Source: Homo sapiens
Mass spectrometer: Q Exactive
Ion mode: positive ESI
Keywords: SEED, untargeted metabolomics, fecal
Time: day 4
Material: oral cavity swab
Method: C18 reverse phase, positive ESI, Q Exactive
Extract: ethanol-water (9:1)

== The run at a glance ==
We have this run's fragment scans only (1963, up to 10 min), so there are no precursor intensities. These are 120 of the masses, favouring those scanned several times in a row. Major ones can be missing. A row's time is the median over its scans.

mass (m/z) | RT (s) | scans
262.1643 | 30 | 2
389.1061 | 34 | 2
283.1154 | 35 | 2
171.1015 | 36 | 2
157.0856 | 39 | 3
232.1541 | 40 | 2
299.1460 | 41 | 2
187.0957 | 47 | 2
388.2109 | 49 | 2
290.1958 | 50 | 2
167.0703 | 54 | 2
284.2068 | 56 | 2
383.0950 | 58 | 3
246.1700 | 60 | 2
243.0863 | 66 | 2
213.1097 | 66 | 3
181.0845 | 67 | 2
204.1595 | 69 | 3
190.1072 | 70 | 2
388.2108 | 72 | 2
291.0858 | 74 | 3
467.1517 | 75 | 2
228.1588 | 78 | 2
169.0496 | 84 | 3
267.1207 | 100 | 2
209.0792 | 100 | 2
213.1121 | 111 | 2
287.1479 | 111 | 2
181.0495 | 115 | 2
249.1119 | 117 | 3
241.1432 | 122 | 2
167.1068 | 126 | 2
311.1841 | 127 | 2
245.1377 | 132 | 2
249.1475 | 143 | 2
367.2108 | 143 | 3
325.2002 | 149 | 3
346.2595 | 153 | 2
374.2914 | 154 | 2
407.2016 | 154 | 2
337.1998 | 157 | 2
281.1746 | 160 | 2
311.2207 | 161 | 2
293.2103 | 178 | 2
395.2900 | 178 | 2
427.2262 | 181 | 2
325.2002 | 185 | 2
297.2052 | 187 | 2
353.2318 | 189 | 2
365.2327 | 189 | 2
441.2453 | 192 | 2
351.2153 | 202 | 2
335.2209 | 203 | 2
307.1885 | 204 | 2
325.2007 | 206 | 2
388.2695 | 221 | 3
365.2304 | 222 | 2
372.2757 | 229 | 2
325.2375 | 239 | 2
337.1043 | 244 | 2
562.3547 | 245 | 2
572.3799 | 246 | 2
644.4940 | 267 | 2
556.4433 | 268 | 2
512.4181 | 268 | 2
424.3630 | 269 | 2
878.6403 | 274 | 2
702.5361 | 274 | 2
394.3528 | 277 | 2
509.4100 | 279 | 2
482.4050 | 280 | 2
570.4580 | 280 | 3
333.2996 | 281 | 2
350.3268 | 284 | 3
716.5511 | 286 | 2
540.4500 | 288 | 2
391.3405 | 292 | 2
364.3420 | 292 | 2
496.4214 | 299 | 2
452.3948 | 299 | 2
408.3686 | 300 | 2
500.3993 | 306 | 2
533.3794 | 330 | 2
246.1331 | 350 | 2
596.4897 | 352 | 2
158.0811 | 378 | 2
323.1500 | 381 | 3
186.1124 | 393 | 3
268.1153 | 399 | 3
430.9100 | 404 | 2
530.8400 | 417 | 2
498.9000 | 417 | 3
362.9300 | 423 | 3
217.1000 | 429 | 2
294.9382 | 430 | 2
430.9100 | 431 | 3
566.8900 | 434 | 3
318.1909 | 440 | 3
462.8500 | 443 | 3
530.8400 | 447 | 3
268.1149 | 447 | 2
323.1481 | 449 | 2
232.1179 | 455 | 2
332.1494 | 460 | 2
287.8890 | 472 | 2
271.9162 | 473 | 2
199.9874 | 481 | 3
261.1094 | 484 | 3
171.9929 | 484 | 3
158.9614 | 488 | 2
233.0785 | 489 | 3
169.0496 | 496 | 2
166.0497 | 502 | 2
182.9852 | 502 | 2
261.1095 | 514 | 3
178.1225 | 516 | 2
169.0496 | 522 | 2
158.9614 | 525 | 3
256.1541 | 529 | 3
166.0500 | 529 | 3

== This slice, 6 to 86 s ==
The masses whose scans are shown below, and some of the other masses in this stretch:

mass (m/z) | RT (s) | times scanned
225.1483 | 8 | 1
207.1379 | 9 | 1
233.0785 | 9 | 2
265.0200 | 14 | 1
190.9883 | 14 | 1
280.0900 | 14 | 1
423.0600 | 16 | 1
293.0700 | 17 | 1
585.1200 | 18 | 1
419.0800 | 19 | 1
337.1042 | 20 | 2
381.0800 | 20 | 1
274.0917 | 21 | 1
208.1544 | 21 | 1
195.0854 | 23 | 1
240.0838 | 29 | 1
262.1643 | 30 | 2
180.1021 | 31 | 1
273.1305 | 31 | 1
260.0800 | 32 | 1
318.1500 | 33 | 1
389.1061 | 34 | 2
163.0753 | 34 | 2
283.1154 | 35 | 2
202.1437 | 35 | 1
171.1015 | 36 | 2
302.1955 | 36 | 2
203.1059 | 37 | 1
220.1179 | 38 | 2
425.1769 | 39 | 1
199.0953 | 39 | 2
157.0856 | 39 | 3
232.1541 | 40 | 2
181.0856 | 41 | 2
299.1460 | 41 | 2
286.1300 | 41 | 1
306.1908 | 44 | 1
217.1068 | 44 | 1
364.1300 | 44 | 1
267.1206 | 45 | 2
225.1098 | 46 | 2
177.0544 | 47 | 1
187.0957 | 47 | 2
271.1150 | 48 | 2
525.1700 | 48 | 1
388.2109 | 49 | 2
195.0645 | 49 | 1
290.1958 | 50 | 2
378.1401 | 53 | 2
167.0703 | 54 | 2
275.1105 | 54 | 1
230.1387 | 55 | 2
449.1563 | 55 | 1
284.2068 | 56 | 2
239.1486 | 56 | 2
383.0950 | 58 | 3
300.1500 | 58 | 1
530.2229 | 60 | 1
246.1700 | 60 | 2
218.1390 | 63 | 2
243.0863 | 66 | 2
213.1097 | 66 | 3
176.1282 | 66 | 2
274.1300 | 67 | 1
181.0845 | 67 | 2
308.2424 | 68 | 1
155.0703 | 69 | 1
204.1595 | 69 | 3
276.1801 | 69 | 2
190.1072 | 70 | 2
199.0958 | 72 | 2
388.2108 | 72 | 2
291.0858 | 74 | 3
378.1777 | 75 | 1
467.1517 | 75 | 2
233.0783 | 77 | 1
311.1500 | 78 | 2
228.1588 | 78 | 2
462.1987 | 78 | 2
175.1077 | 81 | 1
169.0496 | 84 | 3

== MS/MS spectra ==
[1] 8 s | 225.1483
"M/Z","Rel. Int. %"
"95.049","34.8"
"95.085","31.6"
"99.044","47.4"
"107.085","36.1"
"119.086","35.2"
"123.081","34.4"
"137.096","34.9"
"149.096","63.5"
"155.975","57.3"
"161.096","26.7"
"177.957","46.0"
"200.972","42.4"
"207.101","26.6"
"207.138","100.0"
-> Ion C13H21O3+, likely [M+H]+ of C13H20O3; structure open.
Fragment ions: 95.049 = C6H7O+ | 95.085 = C7H11+ | 99.044 = C5H7O2+ | 107.085 = C8H11+ | 119.086 = C9H11+ | 137.096 = C9H13O+ (loss of C4H8O2) | 149.096 = C10H13O+ (loss of C3H8O2) | 161.096 = C11H13O+ | 207.138 = C13H19O2+ (loss of H2O)

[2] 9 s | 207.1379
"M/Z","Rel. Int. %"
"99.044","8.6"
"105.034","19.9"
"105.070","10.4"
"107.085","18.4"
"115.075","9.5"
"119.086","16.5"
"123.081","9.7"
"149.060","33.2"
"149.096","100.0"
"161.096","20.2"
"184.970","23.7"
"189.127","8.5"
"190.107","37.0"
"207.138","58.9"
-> Ion C13H19O2+, likely [M+H]+ of C13H18O2; structure open.
Fragment ions: 99.044 = C5H7O2+ | 105.034 = C7H5O+ | 105.070 = C8H9+ | 107.085 = C8H11+ | 115.075 = C6H11O2+ (loss of C7H8) | 119.086 = C9H11+ (loss of C4H8O2) | 149.060 = C9H9O2+ (loss of C4H10) | 149.096 = C10H13O+ (loss of C3H6O) | 161.096 = C11H13O+ (loss of C2H6O) | 189.127 = C13H17O+ (loss of H2O) | 207.138 = C13H19O2+ (precursor)

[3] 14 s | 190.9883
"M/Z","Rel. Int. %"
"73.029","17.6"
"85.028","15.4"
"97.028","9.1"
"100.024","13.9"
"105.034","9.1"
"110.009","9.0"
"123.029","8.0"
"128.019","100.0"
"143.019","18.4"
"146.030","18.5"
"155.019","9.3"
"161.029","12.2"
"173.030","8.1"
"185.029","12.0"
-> No confident formula. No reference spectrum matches.

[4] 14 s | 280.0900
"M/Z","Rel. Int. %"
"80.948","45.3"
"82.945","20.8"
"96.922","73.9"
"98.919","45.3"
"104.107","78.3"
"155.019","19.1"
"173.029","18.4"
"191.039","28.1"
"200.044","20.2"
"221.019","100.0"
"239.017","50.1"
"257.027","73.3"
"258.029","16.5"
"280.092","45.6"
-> Ion formula probably C8H20NNaO6P+. A better scan would help confirm this.

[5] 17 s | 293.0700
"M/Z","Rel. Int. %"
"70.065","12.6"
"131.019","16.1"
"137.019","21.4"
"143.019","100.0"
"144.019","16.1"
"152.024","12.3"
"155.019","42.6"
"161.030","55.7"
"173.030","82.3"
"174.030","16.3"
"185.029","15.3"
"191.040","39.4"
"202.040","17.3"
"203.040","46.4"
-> Small ions: 70.065 C4H8N+. Candidate ion formulas, none certain: C12H13N4O3S+, score 0.47. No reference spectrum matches.

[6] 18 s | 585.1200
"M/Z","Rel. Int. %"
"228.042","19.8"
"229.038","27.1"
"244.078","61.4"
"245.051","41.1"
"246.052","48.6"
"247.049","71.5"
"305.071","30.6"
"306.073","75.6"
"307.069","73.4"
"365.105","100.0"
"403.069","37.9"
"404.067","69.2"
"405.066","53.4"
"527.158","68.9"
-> Candidate ion formulas, none certain: C24H29N2O11S2+, score 0.13. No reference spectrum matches.

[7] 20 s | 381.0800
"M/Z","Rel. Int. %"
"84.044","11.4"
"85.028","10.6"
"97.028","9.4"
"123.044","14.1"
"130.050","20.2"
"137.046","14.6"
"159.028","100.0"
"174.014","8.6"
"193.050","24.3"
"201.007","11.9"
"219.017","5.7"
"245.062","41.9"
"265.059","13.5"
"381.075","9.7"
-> Ion formula probably C15H18NaO10+. A better scan would help confirm this.
Fragment ions: 85.028 = C4H5O2+ | 97.028 = C5H5O2+ | 123.044 = C7H7O2+ | 159.028 = C6H7O5+ | 193.050 = C10H9O4+ | 245.062 = C8H14NaO7+

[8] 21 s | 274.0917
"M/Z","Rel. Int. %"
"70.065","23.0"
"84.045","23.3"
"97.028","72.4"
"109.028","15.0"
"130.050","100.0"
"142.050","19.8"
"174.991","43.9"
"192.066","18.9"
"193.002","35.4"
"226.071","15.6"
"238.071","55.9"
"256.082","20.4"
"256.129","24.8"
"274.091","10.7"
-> Ion C11H16NO7+, likely [M+H-2H2O]+ of C11H19NO9; structure open. A better scan would help confirm this.
Fragment ions: 70.065 = C4H8N+ | 84.045 = C4H6NO+ | 97.028 = C5H5O2+ | 109.028 = C6H5O2+ | 130.050 = C5H8NO3+ | 142.050 = C6H8NO3+ | 192.066 = C10H10NO3+ | 226.071 = C10H12NO5+ (loss of CH4O2) | 238.071 = C11H12NO5+ (loss of 2 H2O) | 256.082 = C11H14NO6+ (loss of H2O) | 274.091 = C11H16NO7+ (precursor)

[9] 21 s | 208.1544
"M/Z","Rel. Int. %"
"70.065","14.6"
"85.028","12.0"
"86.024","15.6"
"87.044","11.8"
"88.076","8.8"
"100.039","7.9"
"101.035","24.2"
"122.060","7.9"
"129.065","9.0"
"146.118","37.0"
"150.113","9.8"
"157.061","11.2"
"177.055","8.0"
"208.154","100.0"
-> Ion formula probably C9H22NO4+.
Fragment ions: 70.065 = C4H8N+ | 85.028 = C4H5O2+ | 86.024 = C3H4NO2+ | 87.044 = C4H7O2+ | 88.076 = C4H10NO+ | 100.039 = C4H6NO2+ | 146.118 = C7H16NO2+ (loss of C2H6O2) | 150.113 = C6H16NO3+ (loss of C3H6O) | 208.154 = C9H22NO4+ (precursor)

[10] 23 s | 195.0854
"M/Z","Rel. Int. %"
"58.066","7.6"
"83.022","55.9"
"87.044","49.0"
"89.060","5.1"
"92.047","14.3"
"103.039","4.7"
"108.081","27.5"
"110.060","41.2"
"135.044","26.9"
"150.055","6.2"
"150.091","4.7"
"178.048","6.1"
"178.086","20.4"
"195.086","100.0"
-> Ion C6H12N4NaO2+, likely [M+Na]+ of C6H12N4O2; structure open. A better scan would help confirm this.
Fragment ions: 58.066 = C3H8N+ | 87.044 = C4H7O2+ | 89.060 = C4H9O2+ | 92.047 = C4H7NNa+ | 195.086 = C6H12N4NaO2+ (precursor)
Ranked candidates for C6H12N4O2 [M+Na]+: 1-(carbamoylamino)but-1-enylurea, CCC=C(NC(N)=O)NC(N)=O 12% | NC(=O)NC1CCCN1C(N)=O (in silico) 11% | Crotonylidene diurea, CC1CC(NC(N)=O)NC(=O)N1 4% | [1-(carbamoylamino)cyclobutyl]urea, NC(=O)NC1(NC(N)=O)CCC1 4% | not listed 69%

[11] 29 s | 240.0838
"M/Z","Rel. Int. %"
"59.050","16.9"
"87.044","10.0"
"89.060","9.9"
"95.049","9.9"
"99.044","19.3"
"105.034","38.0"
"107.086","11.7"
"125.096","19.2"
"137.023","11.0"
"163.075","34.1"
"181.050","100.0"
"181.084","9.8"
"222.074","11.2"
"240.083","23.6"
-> Ion C9H15NNaO5+, likely [M+Na]+ of C9H15NO5; structure open. This ion alone may not settle the call.
Fragment ions: 59.050 = C3H7O+ | 87.044 = C4H7O2+ | 89.060 = C4H9O2+ | 95.049 = C6H7O+ | 99.044 = C5H7O2+ | 105.034 = C7H5O+ | 107.086 = C8H11+ | 137.023 = C7H5O3+ | 181.050 = C9H9O4+ | 181.084 = C8H14NaO3+ (loss of CHNO2) | 222.074 = C9H13NNaO4+ (loss of H2O) | 240.083 = C9H15NNaO5+ (precursor)

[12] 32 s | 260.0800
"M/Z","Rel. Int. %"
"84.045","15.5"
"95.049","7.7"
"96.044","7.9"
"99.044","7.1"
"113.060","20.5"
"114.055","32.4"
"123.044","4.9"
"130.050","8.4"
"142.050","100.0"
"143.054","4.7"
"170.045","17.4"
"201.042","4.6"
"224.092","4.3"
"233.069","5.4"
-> Small ions: 142.050 C6H8NO3+, 130.050 C5H8NO3+, 114.055 C5H8NO2+, 84.045 C4H6NO+. Often a marker: 84.045 (glutamate or glutamine fragment); isomers are possible. Candidate ion formulas, none certain: C7H18NO7S+, score 0.24. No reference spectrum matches.

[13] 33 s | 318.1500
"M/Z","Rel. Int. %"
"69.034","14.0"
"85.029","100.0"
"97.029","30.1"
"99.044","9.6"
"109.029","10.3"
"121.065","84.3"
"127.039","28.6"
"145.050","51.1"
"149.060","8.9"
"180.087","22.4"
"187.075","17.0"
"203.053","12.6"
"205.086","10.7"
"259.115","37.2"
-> Small ions: 109.029 C6H5O2+, 85.029 C4H5O2+, 69.034 C4H5O+. No confident formula. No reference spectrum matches.

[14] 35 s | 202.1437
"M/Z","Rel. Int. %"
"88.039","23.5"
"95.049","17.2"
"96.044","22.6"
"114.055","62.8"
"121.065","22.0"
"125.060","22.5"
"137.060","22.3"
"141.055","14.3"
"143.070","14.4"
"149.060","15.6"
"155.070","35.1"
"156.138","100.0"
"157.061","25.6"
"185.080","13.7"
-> Ion C10H20NO3+, likely [M+H]+ of C10H19NO3; structure open.
Fragment ions: 88.039 = C3H6NO2+ | 95.049 = C6H7O+ | 96.044 = C5H6NO+ | 114.055 = C5H8NO2+ (loss of C5H12O) | 121.065 = C8H9O+ | 125.060 = C7H9O2+ | 143.070 = C7H11O3+ (loss of C3H9N) | 156.138 = C9H18NO+ (loss of CH2O2)

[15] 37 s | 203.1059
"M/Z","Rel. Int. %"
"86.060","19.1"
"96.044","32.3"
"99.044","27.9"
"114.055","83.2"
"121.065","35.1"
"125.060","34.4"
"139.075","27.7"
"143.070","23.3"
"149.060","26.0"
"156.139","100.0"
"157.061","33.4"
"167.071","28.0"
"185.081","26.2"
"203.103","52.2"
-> Neutral losses: C6H6 to 125.060. No confident formula. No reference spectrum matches.

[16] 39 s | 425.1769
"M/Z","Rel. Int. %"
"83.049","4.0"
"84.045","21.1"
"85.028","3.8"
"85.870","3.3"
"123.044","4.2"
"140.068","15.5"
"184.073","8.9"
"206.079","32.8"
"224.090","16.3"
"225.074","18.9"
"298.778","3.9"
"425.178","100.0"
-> Ion C19H30NaO9+, likely [M+Na]+ of C19H30O9; structure open. This ion alone may not settle the call.
Fragment ions: 83.049 = C5H7O+ | 85.028 = C4H5O2+ | 123.044 = C7H7O2+ | 225.074 = C9H14NaO5+ | 425.178 = C19H30NaO9+ (precursor)

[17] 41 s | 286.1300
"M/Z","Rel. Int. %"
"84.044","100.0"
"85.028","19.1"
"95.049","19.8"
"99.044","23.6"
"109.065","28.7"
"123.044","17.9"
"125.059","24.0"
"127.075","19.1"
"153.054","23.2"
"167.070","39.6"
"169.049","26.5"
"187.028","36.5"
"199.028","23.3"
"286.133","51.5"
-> Small ions: 85.028 C4H5O2+, 84.044 C4H6NO+. Often a marker: 84.044 (glutamate or glutamine fragment); isomers are possible. Candidate ion formulas, none certain: C13H21ClN3O2+, score 0.11. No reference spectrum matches.

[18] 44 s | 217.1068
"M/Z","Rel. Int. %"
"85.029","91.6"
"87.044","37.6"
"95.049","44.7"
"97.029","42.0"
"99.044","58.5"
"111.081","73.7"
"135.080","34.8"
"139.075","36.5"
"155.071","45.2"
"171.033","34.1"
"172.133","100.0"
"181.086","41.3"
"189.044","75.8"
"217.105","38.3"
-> Ion formula probably C10H17O5+.
Fragment ions: 85.029 = C4H5O2+ | 87.044 = C4H7O2+ | 95.049 = C6H7O+ | 97.029 = C5H5O2+ | 99.044 = C5H7O2+ | 111.081 = C7H11O+ | 139.075 = C8H11O2+ (loss of C2H6O3) | 155.071 = C8H11O3+ (loss of C2H6O2) | 181.086 = C10H13O3+ (loss of 2 H2O) | 217.105 = C10H17O5+ (precursor)

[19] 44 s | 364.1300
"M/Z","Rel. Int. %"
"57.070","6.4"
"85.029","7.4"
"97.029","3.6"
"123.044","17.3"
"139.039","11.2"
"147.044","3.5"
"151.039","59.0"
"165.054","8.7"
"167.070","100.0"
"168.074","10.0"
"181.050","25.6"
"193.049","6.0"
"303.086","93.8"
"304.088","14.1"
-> Small ions: 85.029 C4H5O2+, 57.070 C4H9+. No confident formula. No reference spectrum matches.

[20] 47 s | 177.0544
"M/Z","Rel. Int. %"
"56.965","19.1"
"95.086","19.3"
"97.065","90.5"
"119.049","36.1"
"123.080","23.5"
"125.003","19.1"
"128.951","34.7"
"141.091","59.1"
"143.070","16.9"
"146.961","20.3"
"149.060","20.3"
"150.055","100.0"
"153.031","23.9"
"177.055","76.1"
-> Reads as calcium adduct ion (CaC4H13N2O3+).

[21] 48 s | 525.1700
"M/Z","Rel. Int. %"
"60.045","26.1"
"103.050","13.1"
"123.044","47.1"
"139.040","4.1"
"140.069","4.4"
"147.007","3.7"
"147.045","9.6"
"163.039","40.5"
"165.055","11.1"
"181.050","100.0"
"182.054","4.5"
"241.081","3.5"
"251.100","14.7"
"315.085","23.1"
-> Small ions: 103.050 C3H7N2O2+, 60.045 C2H6NO+. Candidate ion formulas, none certain: C23H29N2O12+, score 0.11. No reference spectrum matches.

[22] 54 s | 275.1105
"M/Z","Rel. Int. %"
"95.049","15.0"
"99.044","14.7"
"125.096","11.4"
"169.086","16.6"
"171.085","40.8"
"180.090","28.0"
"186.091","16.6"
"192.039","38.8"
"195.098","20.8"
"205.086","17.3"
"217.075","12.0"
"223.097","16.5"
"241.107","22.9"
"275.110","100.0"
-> Reads as calcium adduct ion (CaC10H23N2O2S+).

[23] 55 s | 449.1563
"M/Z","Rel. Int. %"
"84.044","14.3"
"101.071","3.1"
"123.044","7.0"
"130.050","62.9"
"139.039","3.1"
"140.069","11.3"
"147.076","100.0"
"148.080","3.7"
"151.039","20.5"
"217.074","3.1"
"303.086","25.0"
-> Ion C21H25N2O9+, likely [M+H]+ of C21H24N2O9; structure open.
Fragment ions: 84.044 = C4H6NO+ | 123.044 = C7H7O2+ | 130.050 = C5H8NO3+ | 147.076 = C5H11N2O3+ | 151.039 = C8H7O3+ | 303.086 = C16H15O6+
Ranked candidates for C21H24N2O9 [M+H]+: NC(=O)CCC(NCc1c(O)cc(O)c2c1OC(c1ccc(O)c(O)c1)C(O)C2)C(=O)O (in silico) 15% | not listed 85%

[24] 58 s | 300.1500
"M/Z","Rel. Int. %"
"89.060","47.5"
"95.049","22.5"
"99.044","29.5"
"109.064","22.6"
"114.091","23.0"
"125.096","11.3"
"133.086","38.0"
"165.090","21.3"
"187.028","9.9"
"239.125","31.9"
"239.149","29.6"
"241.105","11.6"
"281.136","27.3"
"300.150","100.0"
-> Small ions: 89.060 C4H9O2+. Often a marker: 89.060 (polyethylene glycol unit); isomers are possible. No confident formula. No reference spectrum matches.

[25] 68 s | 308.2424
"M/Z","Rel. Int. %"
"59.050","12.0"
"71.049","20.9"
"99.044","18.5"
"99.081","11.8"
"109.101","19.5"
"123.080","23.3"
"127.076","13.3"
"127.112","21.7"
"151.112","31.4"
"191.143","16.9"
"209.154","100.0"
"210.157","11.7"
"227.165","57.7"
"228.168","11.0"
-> Ion C15H34NO5+, likely [M+NH4]+ of C15H30O5; structure open.
Fragment ions: 59.050 = C3H7O+ | 71.049 = C4H7O+ | 99.044 = C5H7O2+ | 99.081 = C6H11O+ | 109.101 = C8H13+ | 127.076 = C7H11O2+ | 127.112 = C8H15O+ | 151.112 = C10H15O+ | 191.143 = C13H19O+ | 209.154 = C13H21O2+ | 227.165 = C13H23O3+

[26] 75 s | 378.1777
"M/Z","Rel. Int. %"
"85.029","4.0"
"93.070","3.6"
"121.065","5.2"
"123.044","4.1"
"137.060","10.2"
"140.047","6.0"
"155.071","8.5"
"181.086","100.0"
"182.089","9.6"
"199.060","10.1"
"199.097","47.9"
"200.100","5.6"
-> Small ions: 155.071 C8H11O3+. No confident formula. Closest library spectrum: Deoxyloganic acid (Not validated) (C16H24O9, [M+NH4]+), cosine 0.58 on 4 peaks; too weak to name it. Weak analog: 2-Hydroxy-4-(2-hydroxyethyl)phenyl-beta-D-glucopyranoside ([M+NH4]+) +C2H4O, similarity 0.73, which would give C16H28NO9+.

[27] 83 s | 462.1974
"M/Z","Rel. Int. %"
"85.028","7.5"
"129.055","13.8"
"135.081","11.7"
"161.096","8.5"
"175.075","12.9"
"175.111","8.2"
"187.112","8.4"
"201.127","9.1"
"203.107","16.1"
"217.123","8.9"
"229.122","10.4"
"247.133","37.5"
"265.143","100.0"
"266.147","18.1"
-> Ion C20H32NO11+, likely [M+NH4]+ of C20H28O11; structure open. A better scan would help confirm this.
Fragment ions: 85.028 = C4H5O2+ | 129.055 = C6H9O3+ | 161.096 = C11H13O+ | 175.075 = C11H11O2+ | 175.111 = C12H15O+ | 187.112 = C13H15O+ | 201.127 = C14H17O+ | 203.107 = C13H15O2+ | 217.123 = C14H17O2+ | 229.122 = C15H17O2+ | 247.133 = C15H19O3+ | 265.143 = C15H21O4+

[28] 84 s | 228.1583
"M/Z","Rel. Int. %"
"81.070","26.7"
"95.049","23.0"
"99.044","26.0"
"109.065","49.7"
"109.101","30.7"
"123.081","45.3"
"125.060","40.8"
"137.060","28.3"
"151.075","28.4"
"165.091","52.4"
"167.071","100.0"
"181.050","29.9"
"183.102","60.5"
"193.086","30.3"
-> Ion C12H22NO3+, likely [M+NH4]+ of C12H18O3; structure open.
Fragment ions: 81.070 = C6H9+ | 95.049 = C6H7O+ | 99.044 = C5H7O2+ | 109.065 = C7H9O+ | 109.101 = C8H13+ | 125.060 = C7H9O2+ | 151.075 = C9H11O2+ | 165.091 = C10H13O2+ | 183.102 = C10H15O3+ (loss of C2H7N)

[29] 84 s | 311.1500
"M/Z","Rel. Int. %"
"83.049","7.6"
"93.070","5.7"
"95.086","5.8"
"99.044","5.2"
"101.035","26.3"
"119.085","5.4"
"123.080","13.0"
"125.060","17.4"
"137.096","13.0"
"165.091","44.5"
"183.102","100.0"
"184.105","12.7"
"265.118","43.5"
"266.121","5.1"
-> Neutral losses: C6H10O4 to 165.091. Small ions: 119.085 C9H11+, 95.086 C7H11+, 93.070 C7H9+. No confident formula. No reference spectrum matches.

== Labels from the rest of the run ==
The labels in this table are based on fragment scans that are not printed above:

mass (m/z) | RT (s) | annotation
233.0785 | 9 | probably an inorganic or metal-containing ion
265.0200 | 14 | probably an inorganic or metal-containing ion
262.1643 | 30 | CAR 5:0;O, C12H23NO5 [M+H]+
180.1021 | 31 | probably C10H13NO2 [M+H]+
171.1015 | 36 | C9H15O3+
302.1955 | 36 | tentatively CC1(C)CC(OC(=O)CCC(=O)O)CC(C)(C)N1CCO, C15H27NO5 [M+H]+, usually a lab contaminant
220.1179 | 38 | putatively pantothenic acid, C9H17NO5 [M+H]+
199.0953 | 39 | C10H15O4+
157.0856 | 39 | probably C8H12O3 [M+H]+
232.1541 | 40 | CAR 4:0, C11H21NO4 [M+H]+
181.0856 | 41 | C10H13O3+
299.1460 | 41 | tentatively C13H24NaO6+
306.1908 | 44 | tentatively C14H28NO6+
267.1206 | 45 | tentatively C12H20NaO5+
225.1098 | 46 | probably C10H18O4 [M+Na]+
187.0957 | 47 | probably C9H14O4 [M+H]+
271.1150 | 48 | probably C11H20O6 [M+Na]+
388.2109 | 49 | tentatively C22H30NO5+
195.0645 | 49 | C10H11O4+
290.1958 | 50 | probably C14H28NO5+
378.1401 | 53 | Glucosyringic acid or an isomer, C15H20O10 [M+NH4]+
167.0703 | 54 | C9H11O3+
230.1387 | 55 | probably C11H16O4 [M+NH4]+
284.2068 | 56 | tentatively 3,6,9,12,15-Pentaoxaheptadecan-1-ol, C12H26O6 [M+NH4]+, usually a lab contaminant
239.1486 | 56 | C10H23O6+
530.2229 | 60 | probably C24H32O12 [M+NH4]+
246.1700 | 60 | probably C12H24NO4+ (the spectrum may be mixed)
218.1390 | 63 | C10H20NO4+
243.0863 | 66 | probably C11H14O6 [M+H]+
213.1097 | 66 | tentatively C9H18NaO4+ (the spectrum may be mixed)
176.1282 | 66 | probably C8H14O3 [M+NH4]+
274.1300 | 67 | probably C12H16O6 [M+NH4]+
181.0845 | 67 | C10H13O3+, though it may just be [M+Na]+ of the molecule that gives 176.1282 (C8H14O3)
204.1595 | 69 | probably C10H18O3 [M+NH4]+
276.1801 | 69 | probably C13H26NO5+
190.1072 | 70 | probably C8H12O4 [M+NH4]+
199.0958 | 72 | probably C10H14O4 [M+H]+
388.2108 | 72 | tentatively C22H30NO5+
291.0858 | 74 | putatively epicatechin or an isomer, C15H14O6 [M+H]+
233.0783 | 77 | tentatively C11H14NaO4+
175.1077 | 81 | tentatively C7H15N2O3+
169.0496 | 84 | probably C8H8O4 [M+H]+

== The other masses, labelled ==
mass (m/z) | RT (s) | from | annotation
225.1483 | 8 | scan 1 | probably C13H20O3 [M+H]+
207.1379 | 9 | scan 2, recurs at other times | probably C13H18O2 [M+H]+ (perhaps background, or a peak's tail)
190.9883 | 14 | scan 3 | no label
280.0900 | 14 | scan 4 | tentatively C8H20NNaO6P+
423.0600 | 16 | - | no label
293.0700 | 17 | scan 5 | no label
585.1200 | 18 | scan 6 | no label
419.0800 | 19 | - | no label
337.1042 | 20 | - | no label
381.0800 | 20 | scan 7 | tentatively C15H18NaO10+
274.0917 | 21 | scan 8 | probably C11H19NO9 [M+H-2H2O]+
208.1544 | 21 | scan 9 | tentatively C9H22NO4+
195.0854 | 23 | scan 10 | probably C6H12N4O2 [M+Na]+
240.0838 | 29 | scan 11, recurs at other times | probably C9H15NO5 [M+Na]+ (perhaps background, or a peak's tail)
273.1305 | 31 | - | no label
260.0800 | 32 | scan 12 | no label
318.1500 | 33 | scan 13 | no label
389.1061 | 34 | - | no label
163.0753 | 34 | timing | probably [M+H-NH3]+ of the molecule that gives 180.1021 (C10H13NO2)
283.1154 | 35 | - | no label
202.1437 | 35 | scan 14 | probably C10H19NO3 [M+H]+
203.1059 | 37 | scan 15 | no label
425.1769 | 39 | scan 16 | probably C19H30O9 [M+Na]+
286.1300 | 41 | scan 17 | no label
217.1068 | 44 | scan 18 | tentatively C10H17O5+
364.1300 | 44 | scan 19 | no label
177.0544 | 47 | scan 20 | probably a calcium adduct ion
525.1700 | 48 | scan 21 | no label
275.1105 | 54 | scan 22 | probably a calcium adduct ion
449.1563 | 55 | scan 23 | probably C21H24N2O9 [M+H]+
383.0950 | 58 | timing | probably [M+Na]+ of the molecule that gives 378.1401 (Glucosyringic acid or an isomer)
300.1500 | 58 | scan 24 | no label
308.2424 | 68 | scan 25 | probably C15H30O5 [M+NH4]+
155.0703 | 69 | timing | probably [M+H-H2O]+ of the molecule that gives 190.1072 (C8H12O4)
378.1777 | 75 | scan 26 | no label
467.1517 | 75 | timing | probably [M+Na]+ of the molecule that gives 462.1987 (C20H28O11)
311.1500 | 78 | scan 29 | no label
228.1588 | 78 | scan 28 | probably C12H18O3 [M+NH4]+
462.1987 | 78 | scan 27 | probably C20H28O11 [M+NH4]+

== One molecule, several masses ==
- At 31 s, 2 masses probably come from one molecule, C10H13NO2: 180.1021 [M+H]+ and 163.0753 [M+H-NH3]+.
- At 53 s, 2 masses probably come from one molecule, Glucosyringic acid or an isomer (C15H20O10): 378.1401 [M+NH4]+ and 383.0950 [M+Na]+.
- At 70 s, 2 masses probably come from one molecule, C8H12O4: 190.1072 [M+NH4]+ and 155.0703 [M+H-H2O]+.
- At 78 s, 2 masses probably come from one molecule, C20H28O11: 462.1987 [M+NH4]+ and 467.1517 [M+Na]+.